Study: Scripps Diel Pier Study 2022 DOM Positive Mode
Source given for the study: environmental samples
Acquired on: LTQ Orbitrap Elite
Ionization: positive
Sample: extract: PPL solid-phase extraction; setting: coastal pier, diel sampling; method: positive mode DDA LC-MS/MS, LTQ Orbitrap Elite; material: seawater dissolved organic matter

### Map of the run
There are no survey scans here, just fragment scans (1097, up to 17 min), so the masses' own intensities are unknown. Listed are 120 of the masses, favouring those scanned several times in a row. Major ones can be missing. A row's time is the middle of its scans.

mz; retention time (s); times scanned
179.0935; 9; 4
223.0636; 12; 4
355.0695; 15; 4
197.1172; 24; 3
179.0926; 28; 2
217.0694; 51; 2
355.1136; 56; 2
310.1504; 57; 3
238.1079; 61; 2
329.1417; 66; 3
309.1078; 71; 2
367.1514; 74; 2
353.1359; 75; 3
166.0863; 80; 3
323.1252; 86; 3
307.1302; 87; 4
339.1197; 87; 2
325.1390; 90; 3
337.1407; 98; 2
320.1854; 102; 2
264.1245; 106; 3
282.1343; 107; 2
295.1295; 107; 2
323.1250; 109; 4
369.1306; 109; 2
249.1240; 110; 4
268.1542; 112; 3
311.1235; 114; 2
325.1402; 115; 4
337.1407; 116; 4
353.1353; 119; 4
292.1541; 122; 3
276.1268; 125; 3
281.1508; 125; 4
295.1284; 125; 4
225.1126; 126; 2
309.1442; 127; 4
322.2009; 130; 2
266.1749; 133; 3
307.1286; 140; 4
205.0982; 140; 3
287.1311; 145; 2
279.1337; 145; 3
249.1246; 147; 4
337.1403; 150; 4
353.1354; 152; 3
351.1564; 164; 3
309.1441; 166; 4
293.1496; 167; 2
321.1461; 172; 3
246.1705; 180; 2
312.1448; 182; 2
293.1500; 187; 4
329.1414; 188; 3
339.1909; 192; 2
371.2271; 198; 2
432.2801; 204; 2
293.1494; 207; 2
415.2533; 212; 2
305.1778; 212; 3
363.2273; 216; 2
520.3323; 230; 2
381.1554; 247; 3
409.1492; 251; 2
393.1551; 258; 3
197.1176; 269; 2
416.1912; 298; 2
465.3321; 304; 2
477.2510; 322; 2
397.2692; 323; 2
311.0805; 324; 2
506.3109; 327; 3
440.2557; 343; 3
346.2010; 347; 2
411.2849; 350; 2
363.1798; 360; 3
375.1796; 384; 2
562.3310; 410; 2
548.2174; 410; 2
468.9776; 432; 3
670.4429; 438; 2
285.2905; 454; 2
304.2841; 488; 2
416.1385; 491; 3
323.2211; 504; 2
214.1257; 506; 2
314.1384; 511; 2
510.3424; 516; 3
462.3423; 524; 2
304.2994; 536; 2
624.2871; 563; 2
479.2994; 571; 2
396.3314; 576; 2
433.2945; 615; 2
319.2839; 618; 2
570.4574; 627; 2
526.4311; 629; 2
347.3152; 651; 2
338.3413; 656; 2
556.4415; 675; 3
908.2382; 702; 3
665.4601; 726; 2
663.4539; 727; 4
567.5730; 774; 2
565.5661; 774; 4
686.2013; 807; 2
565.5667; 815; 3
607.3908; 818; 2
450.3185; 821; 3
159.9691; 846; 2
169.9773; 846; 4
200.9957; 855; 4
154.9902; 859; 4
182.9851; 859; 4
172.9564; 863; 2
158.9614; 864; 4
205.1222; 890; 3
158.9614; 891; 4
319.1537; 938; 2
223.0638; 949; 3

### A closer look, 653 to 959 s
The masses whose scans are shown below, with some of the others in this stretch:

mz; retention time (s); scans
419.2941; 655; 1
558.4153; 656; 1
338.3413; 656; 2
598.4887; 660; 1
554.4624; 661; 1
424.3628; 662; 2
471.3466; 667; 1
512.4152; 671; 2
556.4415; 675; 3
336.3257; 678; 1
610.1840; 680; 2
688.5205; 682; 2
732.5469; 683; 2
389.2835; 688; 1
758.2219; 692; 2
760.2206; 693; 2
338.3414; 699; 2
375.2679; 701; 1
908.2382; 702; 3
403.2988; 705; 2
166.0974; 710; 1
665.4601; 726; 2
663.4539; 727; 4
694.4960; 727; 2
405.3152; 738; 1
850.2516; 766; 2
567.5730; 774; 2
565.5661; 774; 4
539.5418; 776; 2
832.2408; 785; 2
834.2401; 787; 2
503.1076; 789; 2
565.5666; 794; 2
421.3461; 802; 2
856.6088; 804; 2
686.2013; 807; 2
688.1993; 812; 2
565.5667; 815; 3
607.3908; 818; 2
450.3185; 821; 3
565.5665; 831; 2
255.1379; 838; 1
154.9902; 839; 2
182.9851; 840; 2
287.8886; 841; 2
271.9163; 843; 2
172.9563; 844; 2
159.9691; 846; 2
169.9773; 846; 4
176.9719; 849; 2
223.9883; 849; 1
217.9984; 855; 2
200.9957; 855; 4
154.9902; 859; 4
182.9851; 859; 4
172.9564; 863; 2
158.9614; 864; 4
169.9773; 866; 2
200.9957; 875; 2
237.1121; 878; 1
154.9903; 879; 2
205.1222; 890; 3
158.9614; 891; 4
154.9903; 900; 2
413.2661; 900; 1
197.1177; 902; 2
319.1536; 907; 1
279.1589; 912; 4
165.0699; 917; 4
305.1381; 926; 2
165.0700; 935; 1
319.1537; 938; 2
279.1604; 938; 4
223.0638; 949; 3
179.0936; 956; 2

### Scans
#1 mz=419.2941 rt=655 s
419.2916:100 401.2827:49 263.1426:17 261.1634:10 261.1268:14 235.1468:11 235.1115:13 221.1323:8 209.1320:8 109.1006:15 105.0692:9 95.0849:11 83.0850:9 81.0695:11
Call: The ion is C29H39O2+.
Peaks: m/z 81.0695 C6H9+; m/z 83.0850 C6H11+; m/z 95.0849 C7H11+; m/z 105.0692 C8H9+; m/z 109.1006 C8H13+; m/z 209.1320 C16H17+; m/z 221.1323 C17H17+; m/z 235.1115 C17H15O+; m/z 235.1468 C18H19+; m/z 261.1268 C19H17O+; m/z 261.1634 C20H21+; m/z 263.1426 C19H19O+; m/z 401.2827 C29H37O+ (loss of H2O); m/z 419.2916 C29H39O2+ precursor

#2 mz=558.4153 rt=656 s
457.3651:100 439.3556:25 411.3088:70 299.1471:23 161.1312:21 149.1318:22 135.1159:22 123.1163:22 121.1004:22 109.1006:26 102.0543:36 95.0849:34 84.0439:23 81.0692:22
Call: The ion is C34H56NO5+.
Peaks: m/z 81.0692 C6H9+; m/z 84.0439 C4H6NO+; m/z 95.0849 C7H11+; m/z 102.0543 C4H8NO2+; m/z 109.1006 C8H13+; m/z 121.1004 C9H13+; m/z 123.1163 C9H15+; m/z 135.1159 C10H15+; m/z 149.1318 C11H17+; m/z 161.1312 C12H17+; m/z 411.3088 C24H43O5+; m/z 439.3556 C30H47O2+; m/z 457.3651 C30H49O3+

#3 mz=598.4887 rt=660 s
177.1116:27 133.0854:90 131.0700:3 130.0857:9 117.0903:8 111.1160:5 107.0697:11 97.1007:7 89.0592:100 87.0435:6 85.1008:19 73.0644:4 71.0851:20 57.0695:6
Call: The ion is C31H68NO9+.
Peaks: m/z 57.0695 C4H9+; m/z 71.0851 C5H11+; m/z 73.0644 C4H9O+; m/z 85.1008 C6H13+; m/z 87.0435 C4H7O2+; m/z 97.1007 C7H13+; m/z 107.0697 C4H11O3+; m/z 111.1160 C8H15+; m/z 117.0903 C6H13O2+

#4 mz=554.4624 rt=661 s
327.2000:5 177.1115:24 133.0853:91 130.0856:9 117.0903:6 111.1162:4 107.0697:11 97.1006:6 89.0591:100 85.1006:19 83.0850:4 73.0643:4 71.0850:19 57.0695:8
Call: Likely formula C29H60O8 ([M+NH4]+, ion C29H64NO8+). Likely class: Organooxygen compounds.
Ranked candidates for C29H60O8 [M+NH4]+: CCCCCCCCCCCCCCCOCCOCCOCCOCCOCCOCCOCCO: 0.48; something else: 0.52
Peaks: m/z 57.0695 C4H9+; m/z 71.0850 C5H11+; m/z 73.0643 C4H9O+; m/z 83.0850 C6H11+; m/z 85.1006 C6H13+; m/z 97.1006 C7H13+; m/z 107.0697 C4H11O3+; m/z 111.1162 C8H15+; m/z 117.0903 C6H13O2+; m/z 327.2000 C14H31O8+

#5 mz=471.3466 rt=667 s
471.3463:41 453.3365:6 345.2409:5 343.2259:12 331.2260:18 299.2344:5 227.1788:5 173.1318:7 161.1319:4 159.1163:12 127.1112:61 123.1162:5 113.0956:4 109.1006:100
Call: The ion is C30H47O4+.
Peaks: m/z 109.1006 C8H13+; m/z 113.0956 C7H13O+; m/z 123.1162 C9H15+; m/z 127.1112 C8H15O+; m/z 159.1163 C12H15+; m/z 161.1319 C12H17+; m/z 173.1318 C13H17+; m/z 227.1788 C17H23+; m/z 331.2260 C21H31O3+; m/z 343.2259 C22H31O3+; m/z 345.2409 C22H33O3+; m/z 471.3463 C30H47O4+ precursor

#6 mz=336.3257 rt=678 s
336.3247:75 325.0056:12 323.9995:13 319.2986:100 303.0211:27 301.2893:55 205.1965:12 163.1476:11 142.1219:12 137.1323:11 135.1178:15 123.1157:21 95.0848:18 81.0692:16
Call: The ion is C22H42NO+.
Peaks: m/z 81.0692 C6H9+; m/z 95.0848 C7H11+; m/z 123.1157 C9H15+; m/z 137.1323 C10H17+; m/z 142.1219 C8H16NO+; m/z 163.1476 C12H19+; m/z 319.2986 C22H39O+ (loss of NH3); m/z 336.3247 C22H42NO+ precursor

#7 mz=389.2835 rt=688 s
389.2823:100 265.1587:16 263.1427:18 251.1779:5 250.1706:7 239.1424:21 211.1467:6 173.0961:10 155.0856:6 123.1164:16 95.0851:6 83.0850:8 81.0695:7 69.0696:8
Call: Tentative composition C28H37O+.
Peaks: m/z 69.0696 C5H9+; m/z 81.0695 C6H9+; m/z 83.0850 C6H11+; m/z 95.0851 C7H11+; m/z 123.1164 C9H15+; m/z 155.0856 C12H11+; m/z 173.0961 C12H13O+; m/z 211.1467 C16H19+; m/z 239.1424 C17H19O+; m/z 250.1706 C19H22+•; m/z 251.1779 C19H23+; m/z 263.1427 C19H19O+; m/z 389.2823 C28H37O+ precursor

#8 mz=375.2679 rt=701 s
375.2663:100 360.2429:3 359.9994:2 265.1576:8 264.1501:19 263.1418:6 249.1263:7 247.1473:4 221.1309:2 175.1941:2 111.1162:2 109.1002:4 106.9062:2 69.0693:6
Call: Tentative composition C27H35O+.
Peaks: m/z 69.0693 C5H9+; m/z 109.1002 C8H13+; m/z 111.1162 C8H15+; m/z 221.1309 C17H17+; m/z 247.1473 C19H19+; m/z 249.1263 C18H17O+; m/z 263.1418 C19H19O+; m/z 264.1501 C19H20O+•; m/z 265.1576 C19H21O+; m/z 360.2429 C26H32O+•; m/z 375.2663 C27H35O+ precursor

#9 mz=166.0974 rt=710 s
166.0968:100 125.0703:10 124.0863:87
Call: Likely formula C8H11N3O ([M+H]+, ion C8H12N3O+). Likely class: Organonitrogen compounds.
Ranked candidates for C8H11N3O [M+H]+: N-(4,6-dimethylpyrimidin-2-yl)acetamide, CC(=O)Nc1nc(C)cc(C)n1: 0.05; N-(2,5-dimethylpyrimidin-4-yl)acetamide, CC(=O)Nc1nc(C)ncc1C (in silico): 0.05; something else: 0.90
Peaks: m/z 124.0863 C6H10N3+ (loss of C2H2O); m/z 125.0703 C6H9N2O+ (loss of C2H3N); m/z 166.0968 C8H12N3O+ precursor

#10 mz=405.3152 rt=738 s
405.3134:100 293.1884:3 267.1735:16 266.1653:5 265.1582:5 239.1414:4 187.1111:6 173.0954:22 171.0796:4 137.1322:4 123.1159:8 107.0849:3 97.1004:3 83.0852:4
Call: Tentative composition C29H41O+.
Peaks: m/z 83.0852 C6H11+; m/z 97.1004 C7H13+; m/z 107.0849 C8H11+; m/z 123.1159 C9H15+; m/z 137.1322 C10H17+; m/z 171.0796 C12H11O+; m/z 173.0954 C12H13O+; m/z 187.1111 C13H15O+; m/z 239.1414 C17H19O+; m/z 265.1582 C19H21O+; m/z 266.1653 C19H22O+•; m/z 267.1735 C19H23O+; m/z 293.1884 C21H25O+; m/z 405.3134 C29H41O+ precursor

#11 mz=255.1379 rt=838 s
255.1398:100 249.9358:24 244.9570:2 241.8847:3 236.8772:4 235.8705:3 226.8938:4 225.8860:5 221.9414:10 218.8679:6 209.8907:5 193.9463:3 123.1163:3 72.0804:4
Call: Small ions: 123.1163 C9H15+, 72.0804 C4H10N+. No confident formula. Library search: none.

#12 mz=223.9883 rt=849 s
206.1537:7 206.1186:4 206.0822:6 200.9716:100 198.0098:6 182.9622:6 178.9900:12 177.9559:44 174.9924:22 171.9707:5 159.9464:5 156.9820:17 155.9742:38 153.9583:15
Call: Reads as inorganic or metal-containing ion.

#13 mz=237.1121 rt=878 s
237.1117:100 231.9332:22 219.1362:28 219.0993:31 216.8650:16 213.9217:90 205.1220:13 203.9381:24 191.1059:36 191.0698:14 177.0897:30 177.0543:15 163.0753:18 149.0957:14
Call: The ion is C13H17O4+.

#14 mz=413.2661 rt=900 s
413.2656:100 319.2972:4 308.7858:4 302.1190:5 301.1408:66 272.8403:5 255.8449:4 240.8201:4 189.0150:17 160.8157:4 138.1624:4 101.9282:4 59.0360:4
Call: [M+Na]+ of C24H38O4; a weak lead is Dioctyl Phthalate, CCCCCCCCOC(=O)c1ccccc1C(=O)OCCCCCCCC or something close to it. Likely class: Benzene and substituted derivatives.
Ranked candidates for C24H38O4 [M+Na]+: Dioctyl Phthalate, CCCCCCCCOC(=O)c1ccccc1C(=O)OCCCCCCCC: 0.43; Diisooctyl phthalate, CC(C)CCCCCOC(=O)c1ccccc1C(=O)OCCCCCC(C)C: 0.11; CCCCCCC(C)OC(=O)c1ccccc1C(=O)OC(C)CCCCCC: 0.04; something else: 0.42
Peaks: m/z 189.0150 C8H6NaO4+; m/z 301.1408 C16H22NaO4+; m/z 413.2656 C24H38NaO4+ precursor

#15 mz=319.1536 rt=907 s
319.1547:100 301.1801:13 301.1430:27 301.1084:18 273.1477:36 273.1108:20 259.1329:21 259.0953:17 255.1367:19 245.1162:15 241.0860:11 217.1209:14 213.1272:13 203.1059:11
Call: The ion is C18H23O5+.
Peaks: m/z 203.1059 C13H15O2+; m/z 213.1272 C15H17O+; m/z 217.1209 C14H17O2+; m/z 241.0860 C15H13O3+; m/z 245.1162 C15H17O3+ (loss of C3H6O2); m/z 255.1367 C17H19O2+ (loss of CH2O2 + H2O); m/z 259.0953 C15H15O4+ (loss of C3H8O); m/z 273.1108 C16H17O4+ (loss of C2H6O); m/z 273.1477 C17H21O3+ (loss of CH2O2); m/z 301.1430 C18H21O4+ (loss of H2O); m/z 319.1547 C18H23O5+ precursor

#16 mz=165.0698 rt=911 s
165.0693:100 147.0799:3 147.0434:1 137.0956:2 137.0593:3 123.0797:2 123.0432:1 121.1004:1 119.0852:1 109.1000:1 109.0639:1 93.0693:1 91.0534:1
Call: No confident formula. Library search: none.

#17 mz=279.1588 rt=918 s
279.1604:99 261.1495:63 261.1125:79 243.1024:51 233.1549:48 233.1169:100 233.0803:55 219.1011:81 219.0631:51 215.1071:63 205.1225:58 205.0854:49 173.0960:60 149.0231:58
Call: Likely formula C16H22O4 ([M+H]+, ion C16H23O4+).

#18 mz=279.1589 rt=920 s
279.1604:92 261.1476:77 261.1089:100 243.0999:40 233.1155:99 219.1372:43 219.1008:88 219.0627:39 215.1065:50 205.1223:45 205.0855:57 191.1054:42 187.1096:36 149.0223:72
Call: Likely formula C16H22O4 ([M+H]+, ion C16H23O4+).
Peaks: m/z 149.0223 C8H5O3+; m/z 191.1054 C12H15O2+ (loss of C4H8O2); m/z 205.0855 C12H13O3+ (loss of C4H10O); m/z 205.1223 C13H17O2+ (loss of C3H6O2); m/z 215.1065 C14H15O2+; m/z 219.1008 C13H15O3+ (loss of C3H8O); m/z 219.1372 C14H19O2+ (loss of C2H4O2); m/z 233.1155 C14H17O3+ (loss of C2H6O); m/z 261.1476 C16H21O3+ (loss of H2O); m/z 279.1604 C16H23O4+ precursor

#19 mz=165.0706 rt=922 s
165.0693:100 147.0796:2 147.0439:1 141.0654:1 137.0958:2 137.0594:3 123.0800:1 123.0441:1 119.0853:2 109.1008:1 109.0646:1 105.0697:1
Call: No confident formula. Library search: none.

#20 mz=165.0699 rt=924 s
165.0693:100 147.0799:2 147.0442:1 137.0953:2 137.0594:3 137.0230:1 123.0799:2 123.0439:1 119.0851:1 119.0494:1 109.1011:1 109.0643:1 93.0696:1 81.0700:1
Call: No confident formula. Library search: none.

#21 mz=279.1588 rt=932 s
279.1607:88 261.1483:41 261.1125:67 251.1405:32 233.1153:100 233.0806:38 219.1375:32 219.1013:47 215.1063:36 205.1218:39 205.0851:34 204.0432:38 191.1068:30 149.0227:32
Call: Likely calcium adduct ion: CaC13H28O2Na+.

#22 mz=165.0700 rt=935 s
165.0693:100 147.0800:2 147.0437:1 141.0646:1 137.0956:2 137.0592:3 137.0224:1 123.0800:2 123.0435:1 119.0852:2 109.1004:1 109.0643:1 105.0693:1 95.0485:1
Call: No confident formula. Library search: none.

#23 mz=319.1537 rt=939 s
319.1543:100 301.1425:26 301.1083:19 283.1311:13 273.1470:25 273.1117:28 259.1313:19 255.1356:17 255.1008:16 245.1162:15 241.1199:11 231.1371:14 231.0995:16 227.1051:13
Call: Likely formula C18H22O5 ([M+H]+, ion C18H23O5+).
Peaks: m/z 227.1051 C15H15O2+ (loss of C3H8O3); m/z 231.1371 C15H19O2+ (loss of C3H4O3); m/z 245.1162 C15H17O3+ (loss of C3H6O2); m/z 255.1008 C16H15O3+; m/z 259.1313 C16H19O3+ (loss of C2H4O2); m/z 273.1117 C16H17O4+ (loss of C2H6O); m/z 273.1470 C17H21O3+ (loss of CH2O2); m/z 283.1311 C18H19O3+ (loss of 2 H2O); m/z 301.1425 C18H21O4+ (loss of H2O); m/z 319.1543 C18H23O5+ precursor

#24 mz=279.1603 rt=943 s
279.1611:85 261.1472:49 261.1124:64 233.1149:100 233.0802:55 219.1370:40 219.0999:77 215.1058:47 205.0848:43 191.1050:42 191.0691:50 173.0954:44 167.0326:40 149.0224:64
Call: No confident formula. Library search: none.

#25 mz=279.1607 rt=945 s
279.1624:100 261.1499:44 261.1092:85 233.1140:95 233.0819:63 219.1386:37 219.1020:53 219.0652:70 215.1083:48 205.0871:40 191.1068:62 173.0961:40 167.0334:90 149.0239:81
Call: Neutral losses: H2O to 261.1499, C2H4O2 to 219.1386. No confident formula. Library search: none.

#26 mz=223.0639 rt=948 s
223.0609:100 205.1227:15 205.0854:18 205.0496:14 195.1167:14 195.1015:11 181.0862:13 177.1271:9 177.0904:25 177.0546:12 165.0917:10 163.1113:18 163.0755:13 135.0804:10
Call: Likely calcium adduct ion: CaC10H15O3+.

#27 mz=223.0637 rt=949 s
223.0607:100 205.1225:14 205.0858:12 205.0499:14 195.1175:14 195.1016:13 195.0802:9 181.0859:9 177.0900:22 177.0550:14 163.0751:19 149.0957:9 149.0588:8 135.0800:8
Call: Likely calcium adduct ion: CaC10H15O3+.

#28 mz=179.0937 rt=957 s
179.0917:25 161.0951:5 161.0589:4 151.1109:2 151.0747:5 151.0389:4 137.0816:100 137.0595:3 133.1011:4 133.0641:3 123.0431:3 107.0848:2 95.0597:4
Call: Neutral losses: C2H2O to 137.0816. Small ions: 137.0816 C6H9N4+. No confident formula. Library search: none.

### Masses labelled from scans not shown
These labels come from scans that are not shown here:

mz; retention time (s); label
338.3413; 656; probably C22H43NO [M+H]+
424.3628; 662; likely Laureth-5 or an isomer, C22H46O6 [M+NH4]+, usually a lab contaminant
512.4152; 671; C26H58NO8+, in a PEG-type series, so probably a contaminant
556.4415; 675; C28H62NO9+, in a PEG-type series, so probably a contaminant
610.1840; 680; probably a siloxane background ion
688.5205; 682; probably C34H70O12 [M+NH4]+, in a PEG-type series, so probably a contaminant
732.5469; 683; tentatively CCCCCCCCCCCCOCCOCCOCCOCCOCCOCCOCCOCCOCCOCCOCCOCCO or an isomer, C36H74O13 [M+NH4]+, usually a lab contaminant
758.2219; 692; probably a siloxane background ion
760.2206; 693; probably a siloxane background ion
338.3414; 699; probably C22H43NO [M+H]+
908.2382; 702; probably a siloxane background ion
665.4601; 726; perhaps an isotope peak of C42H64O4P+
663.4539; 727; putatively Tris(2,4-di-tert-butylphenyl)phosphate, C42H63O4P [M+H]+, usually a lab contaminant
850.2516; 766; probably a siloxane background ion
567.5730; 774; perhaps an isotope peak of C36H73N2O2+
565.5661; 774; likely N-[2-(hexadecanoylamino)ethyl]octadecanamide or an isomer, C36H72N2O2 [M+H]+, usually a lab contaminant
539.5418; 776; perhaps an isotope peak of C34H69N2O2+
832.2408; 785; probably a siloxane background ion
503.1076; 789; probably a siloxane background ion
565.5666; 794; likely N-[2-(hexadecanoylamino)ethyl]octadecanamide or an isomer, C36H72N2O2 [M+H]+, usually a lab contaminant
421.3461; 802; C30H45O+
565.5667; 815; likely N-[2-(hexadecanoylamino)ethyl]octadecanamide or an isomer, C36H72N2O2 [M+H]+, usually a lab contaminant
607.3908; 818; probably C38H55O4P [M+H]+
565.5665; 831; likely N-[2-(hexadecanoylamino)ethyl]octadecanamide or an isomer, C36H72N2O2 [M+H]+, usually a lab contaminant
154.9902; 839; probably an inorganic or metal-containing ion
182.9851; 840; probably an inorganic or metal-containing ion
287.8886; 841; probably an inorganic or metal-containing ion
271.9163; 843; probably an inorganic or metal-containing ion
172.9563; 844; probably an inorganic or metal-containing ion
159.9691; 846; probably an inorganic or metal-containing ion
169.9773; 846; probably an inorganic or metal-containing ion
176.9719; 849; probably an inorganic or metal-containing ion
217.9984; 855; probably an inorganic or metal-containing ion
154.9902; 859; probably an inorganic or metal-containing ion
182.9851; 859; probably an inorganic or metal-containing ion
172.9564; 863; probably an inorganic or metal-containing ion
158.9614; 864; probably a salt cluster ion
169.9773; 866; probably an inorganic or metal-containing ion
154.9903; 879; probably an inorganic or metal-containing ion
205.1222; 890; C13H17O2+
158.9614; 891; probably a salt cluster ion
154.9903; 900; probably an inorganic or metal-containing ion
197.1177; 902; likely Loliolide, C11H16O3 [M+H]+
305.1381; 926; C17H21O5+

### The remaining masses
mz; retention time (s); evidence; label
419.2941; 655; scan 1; C29H39O2+
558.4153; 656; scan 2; C34H56NO5+
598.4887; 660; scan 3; C31H68NO9+, in a PEG-type series, so probably a contaminant
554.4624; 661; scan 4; probably C29H60O8 [M+NH4]+, in a PEG-type series, so probably a contaminant
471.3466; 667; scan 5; C30H47O4+
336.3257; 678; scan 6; C22H42NO+
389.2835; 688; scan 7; tentatively C28H37O+
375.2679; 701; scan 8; tentatively C27H35O+
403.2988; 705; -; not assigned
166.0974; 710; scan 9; probably C8H11N3O [M+H]+
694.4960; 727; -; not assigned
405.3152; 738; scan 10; tentatively C29H41O+
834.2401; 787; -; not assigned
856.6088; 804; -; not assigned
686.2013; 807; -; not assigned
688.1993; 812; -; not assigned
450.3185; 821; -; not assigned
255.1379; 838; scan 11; not assigned
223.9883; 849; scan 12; probably an inorganic or metal-containing ion
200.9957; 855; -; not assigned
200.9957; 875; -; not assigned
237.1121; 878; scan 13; probably C13H17O4+
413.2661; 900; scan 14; tentatively Dioctyl Phthalate or an isomer, C24H38O4 [M+Na]+, usually a lab contaminant
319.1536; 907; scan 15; C18H23O5+
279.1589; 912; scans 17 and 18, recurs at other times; probably C16H22O4 [M+H]+ (perhaps background, or a peak's tail)
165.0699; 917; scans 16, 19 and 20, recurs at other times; not assigned (perhaps background, or a peak's tail)
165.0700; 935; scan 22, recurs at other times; not assigned (perhaps background, or a peak's tail)
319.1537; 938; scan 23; probably C18H22O5 [M+H]+
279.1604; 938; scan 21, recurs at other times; probably a calcium adduct ion (perhaps background, or a peak's tail)
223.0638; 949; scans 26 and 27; probably a calcium adduct ion
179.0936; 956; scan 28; not assigned